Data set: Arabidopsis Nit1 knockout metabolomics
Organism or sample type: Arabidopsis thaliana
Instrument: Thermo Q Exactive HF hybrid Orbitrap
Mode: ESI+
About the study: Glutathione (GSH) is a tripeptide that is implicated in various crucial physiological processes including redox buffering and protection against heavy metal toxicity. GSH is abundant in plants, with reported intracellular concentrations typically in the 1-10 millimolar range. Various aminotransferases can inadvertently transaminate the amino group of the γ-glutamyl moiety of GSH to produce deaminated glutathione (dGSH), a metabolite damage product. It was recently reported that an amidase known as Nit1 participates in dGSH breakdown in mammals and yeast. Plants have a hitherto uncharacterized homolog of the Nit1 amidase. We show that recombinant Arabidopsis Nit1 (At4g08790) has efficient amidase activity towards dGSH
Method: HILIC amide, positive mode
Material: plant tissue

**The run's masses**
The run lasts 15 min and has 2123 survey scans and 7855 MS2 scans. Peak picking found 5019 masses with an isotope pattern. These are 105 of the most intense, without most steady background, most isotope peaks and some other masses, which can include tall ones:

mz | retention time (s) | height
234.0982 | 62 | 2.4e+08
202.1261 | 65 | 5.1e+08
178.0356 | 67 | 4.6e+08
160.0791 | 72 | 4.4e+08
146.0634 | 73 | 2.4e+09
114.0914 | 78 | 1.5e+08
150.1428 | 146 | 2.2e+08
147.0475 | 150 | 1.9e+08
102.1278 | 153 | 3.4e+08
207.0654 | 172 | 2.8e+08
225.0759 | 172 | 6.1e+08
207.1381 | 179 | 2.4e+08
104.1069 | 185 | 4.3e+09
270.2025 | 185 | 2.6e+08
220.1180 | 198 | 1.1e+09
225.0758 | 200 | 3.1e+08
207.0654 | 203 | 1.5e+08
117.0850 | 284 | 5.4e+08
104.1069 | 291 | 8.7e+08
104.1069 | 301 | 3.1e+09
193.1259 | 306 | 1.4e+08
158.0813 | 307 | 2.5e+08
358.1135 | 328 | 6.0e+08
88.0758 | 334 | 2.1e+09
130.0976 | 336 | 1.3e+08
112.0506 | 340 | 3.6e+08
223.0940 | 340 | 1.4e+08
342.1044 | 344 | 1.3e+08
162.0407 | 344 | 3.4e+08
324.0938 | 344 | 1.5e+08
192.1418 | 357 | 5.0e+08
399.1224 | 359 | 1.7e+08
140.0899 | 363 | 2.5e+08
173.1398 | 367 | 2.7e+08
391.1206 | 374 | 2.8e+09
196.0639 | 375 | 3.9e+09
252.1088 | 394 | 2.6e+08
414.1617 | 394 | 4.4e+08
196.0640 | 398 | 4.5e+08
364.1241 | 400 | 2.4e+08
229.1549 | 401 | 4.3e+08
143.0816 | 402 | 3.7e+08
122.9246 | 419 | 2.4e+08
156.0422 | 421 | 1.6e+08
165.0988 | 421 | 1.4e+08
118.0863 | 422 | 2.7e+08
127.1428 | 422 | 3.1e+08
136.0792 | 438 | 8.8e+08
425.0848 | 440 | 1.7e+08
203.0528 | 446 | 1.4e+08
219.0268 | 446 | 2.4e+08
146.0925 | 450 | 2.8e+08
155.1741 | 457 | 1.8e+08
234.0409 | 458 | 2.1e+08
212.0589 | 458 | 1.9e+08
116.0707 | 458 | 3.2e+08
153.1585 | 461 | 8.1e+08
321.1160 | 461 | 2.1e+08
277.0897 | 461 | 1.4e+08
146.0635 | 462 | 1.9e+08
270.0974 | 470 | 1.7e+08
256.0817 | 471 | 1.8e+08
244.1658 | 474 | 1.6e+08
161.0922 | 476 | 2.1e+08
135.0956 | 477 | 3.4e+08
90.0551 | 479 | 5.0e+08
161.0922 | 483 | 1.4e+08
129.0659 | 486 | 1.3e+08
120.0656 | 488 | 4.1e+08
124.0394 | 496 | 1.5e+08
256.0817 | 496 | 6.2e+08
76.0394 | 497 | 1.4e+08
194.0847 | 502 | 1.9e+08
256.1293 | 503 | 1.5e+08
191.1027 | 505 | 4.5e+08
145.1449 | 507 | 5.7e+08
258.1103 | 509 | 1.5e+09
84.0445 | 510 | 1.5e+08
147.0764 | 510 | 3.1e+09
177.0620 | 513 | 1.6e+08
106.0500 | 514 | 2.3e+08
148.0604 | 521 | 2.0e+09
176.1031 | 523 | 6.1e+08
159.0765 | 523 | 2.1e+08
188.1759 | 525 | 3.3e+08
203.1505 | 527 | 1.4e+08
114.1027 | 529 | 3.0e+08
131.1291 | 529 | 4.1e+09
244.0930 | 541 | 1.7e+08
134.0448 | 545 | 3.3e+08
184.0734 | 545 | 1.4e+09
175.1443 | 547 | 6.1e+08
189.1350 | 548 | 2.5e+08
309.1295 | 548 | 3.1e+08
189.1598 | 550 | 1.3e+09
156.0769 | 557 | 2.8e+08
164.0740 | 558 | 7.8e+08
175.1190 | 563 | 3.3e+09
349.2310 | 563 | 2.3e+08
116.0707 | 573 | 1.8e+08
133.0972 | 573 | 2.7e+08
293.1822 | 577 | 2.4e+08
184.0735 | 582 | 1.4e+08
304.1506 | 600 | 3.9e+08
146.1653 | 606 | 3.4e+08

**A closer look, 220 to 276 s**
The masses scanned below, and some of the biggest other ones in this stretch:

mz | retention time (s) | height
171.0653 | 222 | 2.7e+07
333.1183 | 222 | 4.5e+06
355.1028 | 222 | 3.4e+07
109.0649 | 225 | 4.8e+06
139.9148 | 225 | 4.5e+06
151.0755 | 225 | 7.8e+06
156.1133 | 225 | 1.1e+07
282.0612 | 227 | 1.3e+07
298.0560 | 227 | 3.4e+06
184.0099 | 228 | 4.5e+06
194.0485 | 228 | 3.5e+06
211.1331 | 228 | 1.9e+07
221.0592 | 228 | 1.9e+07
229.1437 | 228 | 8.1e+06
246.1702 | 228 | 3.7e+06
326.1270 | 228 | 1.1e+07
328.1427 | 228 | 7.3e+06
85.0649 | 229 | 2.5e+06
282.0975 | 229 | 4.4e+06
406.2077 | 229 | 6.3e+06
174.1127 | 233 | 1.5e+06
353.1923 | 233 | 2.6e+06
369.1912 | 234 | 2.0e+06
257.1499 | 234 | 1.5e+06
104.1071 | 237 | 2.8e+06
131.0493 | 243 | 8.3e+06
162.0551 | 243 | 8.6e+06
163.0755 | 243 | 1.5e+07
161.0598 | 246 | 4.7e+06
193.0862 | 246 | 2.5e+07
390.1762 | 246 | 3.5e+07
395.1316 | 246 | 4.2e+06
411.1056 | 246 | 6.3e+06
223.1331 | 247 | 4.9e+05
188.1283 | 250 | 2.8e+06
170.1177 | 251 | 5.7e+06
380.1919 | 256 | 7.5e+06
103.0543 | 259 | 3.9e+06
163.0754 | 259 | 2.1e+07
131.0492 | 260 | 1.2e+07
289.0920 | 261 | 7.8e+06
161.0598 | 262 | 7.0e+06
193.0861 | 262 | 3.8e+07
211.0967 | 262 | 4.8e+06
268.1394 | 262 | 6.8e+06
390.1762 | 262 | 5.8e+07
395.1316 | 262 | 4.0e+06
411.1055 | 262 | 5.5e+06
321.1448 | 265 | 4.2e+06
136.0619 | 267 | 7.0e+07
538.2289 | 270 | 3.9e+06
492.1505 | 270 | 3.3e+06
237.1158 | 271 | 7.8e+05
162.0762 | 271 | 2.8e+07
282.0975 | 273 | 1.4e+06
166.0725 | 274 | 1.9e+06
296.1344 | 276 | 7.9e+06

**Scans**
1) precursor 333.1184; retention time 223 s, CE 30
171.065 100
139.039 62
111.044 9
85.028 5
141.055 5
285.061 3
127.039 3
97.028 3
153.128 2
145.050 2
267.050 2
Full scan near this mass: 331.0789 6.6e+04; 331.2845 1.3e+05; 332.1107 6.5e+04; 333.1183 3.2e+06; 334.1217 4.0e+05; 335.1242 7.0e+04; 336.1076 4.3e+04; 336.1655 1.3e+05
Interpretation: Ion C14H21O9+, likely [M+H]+ of C14H20O9; structure open. (p = 0.99). Likely class: Organooxygen compounds.
Peak formulas, by exact mass: 85.028: C4H5O2+; 111.044: C6H7O2+; 139.039: C7H7O3+ (loss of C7H14O6); 141.055: C7H9O3+ (loss of C7H12O6); 171.065: C8H11O4+ (loss of C6H10O5)
Possible structures for C14H20O9 [M+H]+ (probability): Koaburaside, COc1cc(OC2OC(CO)C(O)C(O)C2O)cc(OC)c1O: 23%; Leonuriside A, COc1cc(O)cc(OC)c1OC1OC(CO)C(O)C(O)C1O: 7%; COc1ccc(O)c(OC2OC(CO)C(O)C(O)C2O)c1OC: 3%; COc1cc(OC2OC(CO)C(O)C(O)C2O)cc(O)c1OC: 3%; none of these: 64%

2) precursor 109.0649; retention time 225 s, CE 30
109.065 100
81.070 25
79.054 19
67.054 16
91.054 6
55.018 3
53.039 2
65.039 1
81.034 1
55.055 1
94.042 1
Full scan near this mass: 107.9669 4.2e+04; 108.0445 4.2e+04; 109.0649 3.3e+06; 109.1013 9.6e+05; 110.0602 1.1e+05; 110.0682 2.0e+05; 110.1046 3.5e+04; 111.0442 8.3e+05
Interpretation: Composition C7H9O+; not identified further. (p = 1.00).
Peak formulas, by exact mass: 53.039: C4H5+ (loss of C3H4O); 55.018: C3H3O+ (loss of C4H6); 55.055: C4H7+ (loss of C3H2O); 65.039: C5H5+ (loss of C2H4O); 67.054: C5H7+ (loss of C2H2O); 79.054: C6H7+ (loss of CH2O); 81.034: C5H5O+ (loss of C2H4); 81.070: C6H9+ (loss of CO); 91.054: C7H7+ (loss of H2O); 109.065: C7H9O+ (precursor)

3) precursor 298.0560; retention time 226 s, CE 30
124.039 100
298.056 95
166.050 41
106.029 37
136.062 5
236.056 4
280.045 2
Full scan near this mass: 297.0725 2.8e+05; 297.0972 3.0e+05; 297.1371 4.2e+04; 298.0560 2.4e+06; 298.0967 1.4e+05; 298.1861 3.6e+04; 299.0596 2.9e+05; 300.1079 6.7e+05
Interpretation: Best ion formula, uncertain: C12H12NO8+. (p = 0.83).
Peak formulas, by exact mass: 106.029: C6H4NO+ (loss of C6H8O7); 124.039: C6H6NO2+ (loss of C6H6O6); 166.050: C8H8NO3+ (loss of C4H4O5); 298.056: C12H12NO8+ (precursor)

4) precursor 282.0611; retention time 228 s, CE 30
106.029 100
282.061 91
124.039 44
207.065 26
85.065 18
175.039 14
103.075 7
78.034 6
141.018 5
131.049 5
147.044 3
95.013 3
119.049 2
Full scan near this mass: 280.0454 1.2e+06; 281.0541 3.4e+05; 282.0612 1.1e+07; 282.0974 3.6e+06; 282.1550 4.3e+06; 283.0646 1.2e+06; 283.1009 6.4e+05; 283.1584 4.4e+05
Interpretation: Best ion formula, uncertain: C12H12NO7+. (p = 0.82).
Peak formulas, by exact mass: 78.034: C5H4N+; 106.029: C6H4NO+ (loss of C6H8O6); 124.039: C6H6NO2+ (loss of C6H6O5); 131.049: C9H7O+ (loss of C3H5NO6); 141.018: C6H5O4+ (loss of C6H7NO3); 175.039: C10H7O3+ (loss of C2H5NO4); 207.065: C11H11O4+ (loss of CHNO3); 282.061: C12H12NO7+ (precursor)
Possible structures for C12H11NO7 [M+H]+ (probability): O=C1OC(C(O)COC(=O)c2cccnc2)C(O)=C1O: 17%; O=C1OC(C(O)CO)C(OC(=O)c2cccnc2)=C1O: 14%; none of these: 69%

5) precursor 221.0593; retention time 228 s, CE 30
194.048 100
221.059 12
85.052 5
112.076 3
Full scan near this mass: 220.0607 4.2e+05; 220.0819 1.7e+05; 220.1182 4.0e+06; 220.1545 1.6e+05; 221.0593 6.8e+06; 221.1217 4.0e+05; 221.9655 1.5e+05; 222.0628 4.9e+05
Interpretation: Ion C7H13N2O4S+, likely [M+H]+ of C7H12N2O4S; structure open. (p = 0.98).
Peak formulas, by exact mass: 194.048: C6H12NO4S+ (loss of HCN); 221.059: C7H13N2O4S+ (precursor)
Possible structures for C7H12N2O4S [M+H]+ (probability): N#CC1COCCN1CCS(=O)(=O)O (in silico): 16%; none of these: 84%

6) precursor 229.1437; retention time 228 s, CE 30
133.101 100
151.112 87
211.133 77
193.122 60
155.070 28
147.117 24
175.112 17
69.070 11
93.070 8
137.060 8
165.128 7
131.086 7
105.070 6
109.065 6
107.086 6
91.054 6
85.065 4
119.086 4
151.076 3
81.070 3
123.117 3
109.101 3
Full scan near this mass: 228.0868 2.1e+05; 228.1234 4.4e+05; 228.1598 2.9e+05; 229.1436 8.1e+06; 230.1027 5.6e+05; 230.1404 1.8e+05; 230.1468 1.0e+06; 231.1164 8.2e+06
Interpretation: Composition C12H21O4+; not identified further. (p = 1.00).
Peak formulas, by exact mass: 69.070: C5H9+ (loss of C7H12O4); 85.065: C5H9O+ (loss of C7H12O3); 91.054: C7H7+; 93.070: C7H9+ (loss of C5H12O4); 105.070: C8H9+; 107.086: C8H11+ (loss of C4H10O4); 109.065: C7H9O+ (loss of C5H12O3); 131.086: C10H11+; 133.101: C10H13+; 147.117: C11H15+; 151.112: C10H15O+ (loss of C2H6O3); 155.070: C8H11O3+ (loss of C4H10O); 165.128: C11H17O+ (loss of CH2O2 + H2O); 175.112: C12H15O+ (loss of 3 H2O); 193.122: C12H17O2+ (loss of 2 H2O); 211.133: C12H19O3+ (loss of H2O)

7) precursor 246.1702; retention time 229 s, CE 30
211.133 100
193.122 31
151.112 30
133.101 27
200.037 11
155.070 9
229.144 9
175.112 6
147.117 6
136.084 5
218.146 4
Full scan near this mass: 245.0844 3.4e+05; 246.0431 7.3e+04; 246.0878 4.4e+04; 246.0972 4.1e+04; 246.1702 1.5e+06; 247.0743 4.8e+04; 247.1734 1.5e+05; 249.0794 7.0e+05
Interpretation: Appears at about the same time as scan 6, and the two masses fit one molecule, C12H20O4, as [M+H]+ there and [M+NH4]+ here. So this ion is probably C12H24NO4+.
Peak formulas, by exact mass: 133.101: C10H13+; 147.117: C11H15+; 151.112: C10H15O+; 175.112: C12H15O+; 193.122: C12H17O2+ (loss of 2 H2O + NH3); 211.133: C12H19O3+ (loss of H2O + NH3); 229.144: C12H21O4+ (loss of NH3)

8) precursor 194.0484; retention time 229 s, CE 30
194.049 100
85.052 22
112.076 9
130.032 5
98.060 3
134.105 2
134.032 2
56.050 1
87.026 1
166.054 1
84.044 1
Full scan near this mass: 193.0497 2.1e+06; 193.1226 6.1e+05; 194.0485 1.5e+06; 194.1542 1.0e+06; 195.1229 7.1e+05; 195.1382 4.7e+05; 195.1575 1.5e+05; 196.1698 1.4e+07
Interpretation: Elutes with scan 5, which has this ion among its fragments, so it may be a piece formed before the scan. Going by this scan only: Best ion formula, uncertain: C6H12NO4S+. May be an in-source fragment. (p = 0.66).
Peak formulas, by exact mass: 56.050: C3H6N+ (loss of C3H6O4S); 87.026: C4H7S+ (loss of C2H5NO4); 98.060: C5H8NO+ (loss of CH4O3S); 112.076: C6H10NO+ (loss of H2O3S); 130.032: C5H8NOS+ (loss of CH2O2 + H2O); 166.054: C5H12NO3S+ (loss of CO); 194.049: C6H12NO4S+ (precursor)

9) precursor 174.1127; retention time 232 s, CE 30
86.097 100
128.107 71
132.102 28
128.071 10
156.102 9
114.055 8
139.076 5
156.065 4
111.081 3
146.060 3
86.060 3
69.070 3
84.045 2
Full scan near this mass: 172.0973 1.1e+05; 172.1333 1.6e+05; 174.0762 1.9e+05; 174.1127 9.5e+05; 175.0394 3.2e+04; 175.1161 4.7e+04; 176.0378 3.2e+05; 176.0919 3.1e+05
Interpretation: Composition C8H16NO3+; not identified further. (p = 1.00).
Peak formulas, by exact mass: 86.097: C5H12N+ (loss of C3H4O3); 114.055: C5H8NO2+ (loss of C3H8O); 128.071: C6H10NO2+ (loss of C2H6O); 128.107: C7H14NO+ (loss of CH2O2); 132.102: C6H14NO2+ (loss of C2H2O); 139.076: C8H11O2+ (loss of H2O + NH3); 156.102: C8H14NO2+ (loss of H2O)

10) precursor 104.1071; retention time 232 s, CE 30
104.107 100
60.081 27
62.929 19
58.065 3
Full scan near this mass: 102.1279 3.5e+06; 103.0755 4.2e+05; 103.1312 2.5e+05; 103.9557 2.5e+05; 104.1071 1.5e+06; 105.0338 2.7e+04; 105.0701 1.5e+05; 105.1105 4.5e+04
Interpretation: Composition C5H14NO+; not identified further. (p = 1.00). Likely class: Organonitrogen compounds. May be an in-source fragment.
Peak formulas, by exact mass: 58.065: C3H8N+ (loss of C2H6O); 60.081: C3H10N+ (loss of C2H4O); 104.107: C5H14NO+ (precursor)

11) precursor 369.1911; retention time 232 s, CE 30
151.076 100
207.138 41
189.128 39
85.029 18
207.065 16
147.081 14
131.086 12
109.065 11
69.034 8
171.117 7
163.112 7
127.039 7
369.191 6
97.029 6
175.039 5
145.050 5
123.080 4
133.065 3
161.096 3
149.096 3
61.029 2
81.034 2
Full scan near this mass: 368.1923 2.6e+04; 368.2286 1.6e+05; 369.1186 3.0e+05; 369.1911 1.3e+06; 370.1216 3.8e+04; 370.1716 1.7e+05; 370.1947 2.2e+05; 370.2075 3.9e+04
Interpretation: Composition C19H29O7+; not identified further. (p = 0.95).
Peak formulas, by exact mass: 69.034: C4H5O+; 85.029: C4H5O2+; 97.029: C5H5O2+; 109.065: C7H9O+; 127.039: C6H7O3+; 131.086: C10H11+; 145.050: C6H9O4+; 147.081: C10H11O+; 151.076: C9H11O2+; 163.112: C11H15O+; 171.117: C13H15+ (loss of C6H14O7); 175.039: C10H7O3+; 189.128: C13H17O+ (loss of C6H12O6); 207.065: C11H11O4+ (loss of C8H18O3); 207.138: C13H19O2+ (loss of C6H10O5); 369.191: C19H29O7+ (precursor)

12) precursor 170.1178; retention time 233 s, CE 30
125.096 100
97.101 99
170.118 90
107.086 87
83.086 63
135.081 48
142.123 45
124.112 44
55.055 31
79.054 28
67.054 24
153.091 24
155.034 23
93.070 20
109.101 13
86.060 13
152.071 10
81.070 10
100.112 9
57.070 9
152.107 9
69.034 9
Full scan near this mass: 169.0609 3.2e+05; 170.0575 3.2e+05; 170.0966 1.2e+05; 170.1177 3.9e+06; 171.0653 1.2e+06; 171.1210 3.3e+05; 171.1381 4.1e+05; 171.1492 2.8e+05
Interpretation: Composition C9H16NO2+; not identified further. (p = 1.00).
Peak formulas, by exact mass: 55.055: C4H7+ (loss of C5H9NO2); 57.070: C4H9+ (loss of C5H7NO2); 67.054: C5H7+ (loss of C4H9NO2); 69.034: C4H5O+ (loss of C5H11NO); 79.054: C6H7+ (loss of C3H9NO2); 81.070: C6H9+ (loss of C3H7NO2); 83.086: C6H11+ (loss of C3H5NO2); 86.060: C4H8NO+ (loss of C5H8O); 93.070: C7H9+ (loss of C2H7NO2); 97.101: C7H13+ (loss of C2H3NO2); 100.112: C6H14N+ (loss of C3H2O2); 107.086: C8H11+ (loss of CH5NO2); 109.101: C8H13+ (loss of CH3NO2); 124.112: C8H14N+ (loss of CH2O2); 125.096: C8H13O+ (loss of CH3NO); 135.081: C9H11O+ (loss of H2O + NH3); 142.123: C8H16NO+ (loss of CO); 152.107: C9H14NO+ (loss of H2O); 153.091: C9H13O2+ (loss of NH3); 170.118: C9H16NO2+ (precursor)

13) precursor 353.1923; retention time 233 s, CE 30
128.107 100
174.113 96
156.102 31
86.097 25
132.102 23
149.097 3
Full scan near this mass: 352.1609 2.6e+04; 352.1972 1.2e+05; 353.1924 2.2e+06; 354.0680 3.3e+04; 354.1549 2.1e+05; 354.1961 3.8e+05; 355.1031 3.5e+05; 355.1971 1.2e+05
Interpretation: Composition C14H29N2O8+; not identified further. (p = 1.00).
Peak formulas, by exact mass: 86.097: C5H12N+; 128.107: C7H14NO+; 132.102: C6H14NO2+; 156.102: C8H14NO2+ (loss of C6H15NO6); 174.113: C8H16NO3+ (loss of C6H13NO5)

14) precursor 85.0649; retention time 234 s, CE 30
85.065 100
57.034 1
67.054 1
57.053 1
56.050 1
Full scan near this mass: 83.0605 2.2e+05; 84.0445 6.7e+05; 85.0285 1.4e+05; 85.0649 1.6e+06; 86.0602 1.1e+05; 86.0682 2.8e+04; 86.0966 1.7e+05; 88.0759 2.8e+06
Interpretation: Composition C5H9O+; not identified further. May be an in-source fragment. (p = 0.94).
Peak formulas, by exact mass: 57.034: C3H5O+ (loss of C2H4); 67.054: C5H7+ (loss of H2O); 85.065: C5H9O+ (precursor)

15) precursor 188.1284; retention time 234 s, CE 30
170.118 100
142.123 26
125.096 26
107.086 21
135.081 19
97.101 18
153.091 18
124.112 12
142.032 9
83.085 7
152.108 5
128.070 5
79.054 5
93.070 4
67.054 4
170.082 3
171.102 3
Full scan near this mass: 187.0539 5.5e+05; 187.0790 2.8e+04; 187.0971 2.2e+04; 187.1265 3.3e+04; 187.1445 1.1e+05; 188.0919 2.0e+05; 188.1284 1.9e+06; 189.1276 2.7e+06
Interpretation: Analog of Azelaic acid (O=C(O)CCCCCCCC(=O)O); mass difference -0.9840, +HN -O. (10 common, 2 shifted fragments) Likely C9H17NO3, observed as [M+H]+. The scaffold is a hypothesis.
Peak formulas, by exact mass: 67.054: C5H7+ (loss of C4H11NO3); 79.054: C6H7+; 83.085: C6H11+ (loss of C3H7NO3); 93.070: C7H9+; 97.101: C7H13+ (loss of C2H5NO3); 107.086: C8H11+; 124.112: C8H14N+ (loss of CH2O2 + H2O); 125.096: C8H13O+ (loss of CH5NO2); 135.081: C9H11O+ (loss of 2 H2O + NH3); 142.123: C8H16NO+ (loss of CH2O2); 152.108: C9H14NO+ (loss of 2 H2O); 153.091: C9H13O2+ (loss of H2O + NH3); 170.118: C9H16NO2+ (loss of H2O); 171.102: C9H15O3+ (loss of NH3)

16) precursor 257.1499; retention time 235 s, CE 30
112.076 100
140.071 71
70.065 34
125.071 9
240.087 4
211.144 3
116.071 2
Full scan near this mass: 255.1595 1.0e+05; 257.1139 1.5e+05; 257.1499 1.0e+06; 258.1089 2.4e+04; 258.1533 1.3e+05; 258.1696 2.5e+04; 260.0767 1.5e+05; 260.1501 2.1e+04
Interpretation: Composition C12H21N2O4+; not identified further. (p = 1.00).
Peak formulas, by exact mass: 70.065: C4H8N+ (loss of C8H13NO4); 112.076: C6H10NO+ (loss of C6H11NO3); 125.071: C6H9N2O+ (loss of C6H12O3); 140.071: C7H10NO2+ (loss of C5H11NO2)

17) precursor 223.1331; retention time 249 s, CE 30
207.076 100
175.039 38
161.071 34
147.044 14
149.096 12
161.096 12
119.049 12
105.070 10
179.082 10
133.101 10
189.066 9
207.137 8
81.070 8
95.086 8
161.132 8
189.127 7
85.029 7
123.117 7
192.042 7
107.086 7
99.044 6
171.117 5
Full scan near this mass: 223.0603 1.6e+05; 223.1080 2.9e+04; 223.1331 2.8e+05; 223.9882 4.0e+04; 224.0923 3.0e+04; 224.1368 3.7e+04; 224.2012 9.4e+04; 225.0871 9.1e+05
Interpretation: Best ion formula, uncertain: C13H19O3+. Much of the strong signal is not assigned to this ion.

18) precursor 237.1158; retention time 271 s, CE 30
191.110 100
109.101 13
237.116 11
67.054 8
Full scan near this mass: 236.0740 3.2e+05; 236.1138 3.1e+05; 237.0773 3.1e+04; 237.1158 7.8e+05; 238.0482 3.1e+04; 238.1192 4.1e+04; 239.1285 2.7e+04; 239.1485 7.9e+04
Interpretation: Ion C10H21O4S+, likely [M+H]+ of C10H20O4S; structure open. (p = 0.78).
Peak formulas, by exact mass: 67.054: C5H7+; 109.101: C8H13+; 191.110: C9H19O2S+ (loss of CH2O2); 237.116: C10H21O4S+ (precursor)
Possible structures for C10H20O4S [M+H]+ (probability): CS(=O)CCCCCCCC(O)C(=O)O (in silico): 12%; none of these: 88%

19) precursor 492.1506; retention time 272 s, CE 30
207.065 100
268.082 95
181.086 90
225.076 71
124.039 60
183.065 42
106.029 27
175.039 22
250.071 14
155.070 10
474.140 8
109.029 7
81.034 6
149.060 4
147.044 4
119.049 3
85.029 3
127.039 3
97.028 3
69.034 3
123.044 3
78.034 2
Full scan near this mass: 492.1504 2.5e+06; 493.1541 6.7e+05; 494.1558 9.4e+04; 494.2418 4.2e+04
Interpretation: Composition C23H26NO11+; not identified further. (p = 0.97).
Peak formulas, by exact mass: 81.034: C5H5O+; 106.029: C6H4NO+; 109.029: C6H5O2+; 124.039: C6H6NO2+; 147.044: C9H7O2+; 149.060: C9H9O2+; 155.070: C8H11O3+; 175.039: C10H7O3+; 181.086: C10H13O3+; 183.065: C9H11O4+; 207.065: C11H11O4+; 225.076: C11H13O5+; 250.071: C12H12NO5+; 268.082: C12H14NO6+; 474.140: C23H24NO10+ (loss of H2O)

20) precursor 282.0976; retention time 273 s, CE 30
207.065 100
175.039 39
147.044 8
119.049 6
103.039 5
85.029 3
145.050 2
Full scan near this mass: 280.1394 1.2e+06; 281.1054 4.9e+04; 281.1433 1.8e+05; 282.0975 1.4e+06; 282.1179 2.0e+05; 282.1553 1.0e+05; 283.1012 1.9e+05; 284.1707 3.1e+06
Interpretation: Composition C13H16NO6+; not identified further. (p = 1.00).
Peak formulas, by exact mass: 103.039: C4H7O3+ (loss of C9H9NO3); 119.049: C8H7O+ (loss of C5H9NO5); 147.044: C9H7O2+ (loss of C4H9NO4); 175.039: C10H7O3+ (loss of C3H9NO3); 207.065: C11H11O4+ (loss of C2H5NO2)

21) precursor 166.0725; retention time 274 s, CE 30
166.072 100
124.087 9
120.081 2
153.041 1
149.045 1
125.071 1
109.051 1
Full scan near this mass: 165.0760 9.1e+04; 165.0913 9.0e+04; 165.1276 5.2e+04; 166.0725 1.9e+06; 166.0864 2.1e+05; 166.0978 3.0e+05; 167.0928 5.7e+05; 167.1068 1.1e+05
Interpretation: Best ion formula, uncertain: C6H8N5O+.

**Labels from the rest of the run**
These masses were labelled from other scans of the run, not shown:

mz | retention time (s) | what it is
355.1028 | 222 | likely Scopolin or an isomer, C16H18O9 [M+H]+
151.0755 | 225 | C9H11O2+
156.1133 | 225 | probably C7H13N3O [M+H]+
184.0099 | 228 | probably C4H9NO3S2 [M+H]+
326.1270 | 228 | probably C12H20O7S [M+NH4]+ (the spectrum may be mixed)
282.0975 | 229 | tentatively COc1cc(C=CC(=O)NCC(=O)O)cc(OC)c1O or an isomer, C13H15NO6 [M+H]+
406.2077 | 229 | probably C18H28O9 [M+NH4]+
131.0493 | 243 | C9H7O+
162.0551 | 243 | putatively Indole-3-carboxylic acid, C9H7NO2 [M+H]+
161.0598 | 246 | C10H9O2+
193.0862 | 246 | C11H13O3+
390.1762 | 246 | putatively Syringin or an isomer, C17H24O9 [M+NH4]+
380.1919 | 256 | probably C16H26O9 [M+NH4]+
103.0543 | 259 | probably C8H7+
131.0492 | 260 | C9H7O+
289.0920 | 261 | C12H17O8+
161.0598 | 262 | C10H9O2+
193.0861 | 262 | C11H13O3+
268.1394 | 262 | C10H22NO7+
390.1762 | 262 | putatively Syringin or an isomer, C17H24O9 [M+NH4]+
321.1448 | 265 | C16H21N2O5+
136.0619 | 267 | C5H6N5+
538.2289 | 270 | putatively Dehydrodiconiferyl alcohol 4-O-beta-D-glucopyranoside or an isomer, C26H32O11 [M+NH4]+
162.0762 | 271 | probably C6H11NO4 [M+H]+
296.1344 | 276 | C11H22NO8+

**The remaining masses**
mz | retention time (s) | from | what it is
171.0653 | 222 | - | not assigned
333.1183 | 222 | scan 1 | probably C14H20O9 [M+H]+
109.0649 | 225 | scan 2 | C7H9O+
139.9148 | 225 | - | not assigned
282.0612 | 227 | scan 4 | tentatively C12H12NO7+
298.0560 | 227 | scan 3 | tentatively C12H12NO8+
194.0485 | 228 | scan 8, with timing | C6H12NO4S+, probably an in-source fragment of the molecule that gives 221.0592 (C7H12N2O4S)
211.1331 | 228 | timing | probably [M+H-H2O]+ of the molecule that gives 229.1437 (C12H20O4)
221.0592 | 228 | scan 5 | probably C7H12N2O4S [M+H]+
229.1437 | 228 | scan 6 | C12H21O4+, which with 246.1702 and 211.1331 fits [M+H]+ of C12H20O4
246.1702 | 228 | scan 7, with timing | probably [M+NH4]+ of the molecule that gives 229.1437 (C12H20O4)
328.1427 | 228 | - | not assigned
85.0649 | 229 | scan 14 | C5H9O+
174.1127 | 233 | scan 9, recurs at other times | C8H16NO3+ (perhaps background, or a peak's tail)
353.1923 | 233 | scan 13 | C14H29N2O8+
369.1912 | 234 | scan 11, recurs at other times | C19H29O7+ (perhaps background, or a peak's tail)
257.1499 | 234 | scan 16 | C12H21N2O4+
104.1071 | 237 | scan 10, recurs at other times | C5H14NO+ (perhaps background, or a peak's tail)
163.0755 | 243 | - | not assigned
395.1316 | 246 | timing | probably [M+Na]+ of the molecule that gives 390.1762 (putatively Syringin or an isomer)
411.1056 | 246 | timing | probably [M+K]+ of the molecule that gives 390.1762 (putatively Syringin or an isomer)
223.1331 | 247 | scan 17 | tentatively C13H19O3+ (the spectrum may be mixed)
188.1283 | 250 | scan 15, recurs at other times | probably C9H17NO3 [M+H]+ (perhaps background, or a peak's tail)
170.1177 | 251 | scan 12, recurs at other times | C9H16NO2+ (perhaps background, or a peak's tail)
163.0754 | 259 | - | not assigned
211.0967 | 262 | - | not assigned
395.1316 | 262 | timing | probably [M+Na]+ of the molecule that gives 390.1762 (putatively Syringin or an isomer)
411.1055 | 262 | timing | probably [M+K]+ of the molecule that gives 390.1762 (putatively Syringin or an isomer)
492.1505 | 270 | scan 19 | C23H26NO11+
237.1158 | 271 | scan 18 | probably C10H20O4S [M+H]+
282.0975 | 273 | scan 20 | C13H16NO6+
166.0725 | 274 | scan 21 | tentatively C6H8N5O+

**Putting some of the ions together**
- At 228 s, 2 masses probably come from one molecule, C7H12N2O4S: 221.0592 [M+H]+ and 194.0485 fragment.
- At 228 s, 3 masses probably come from one molecule, C12H20O4: 229.1437 [M+H]+, 246.1702 [M+NH4]+ and 211.1331 [M+H-H2O]+.
- At 246 s, 3 masses probably come from one molecule, putatively Syringin or an isomer (C17H24O9): 390.1762 [M+NH4]+, 395.1316 [M+Na]+ and 411.1056 [M+K]+.
- At 262 s, 3 masses probably come from one molecule, putatively Syringin or an isomer (C17H24O9): 390.1762 [M+NH4]+, 395.1316 [M+Na]+ and 411.1055 [M+K]+.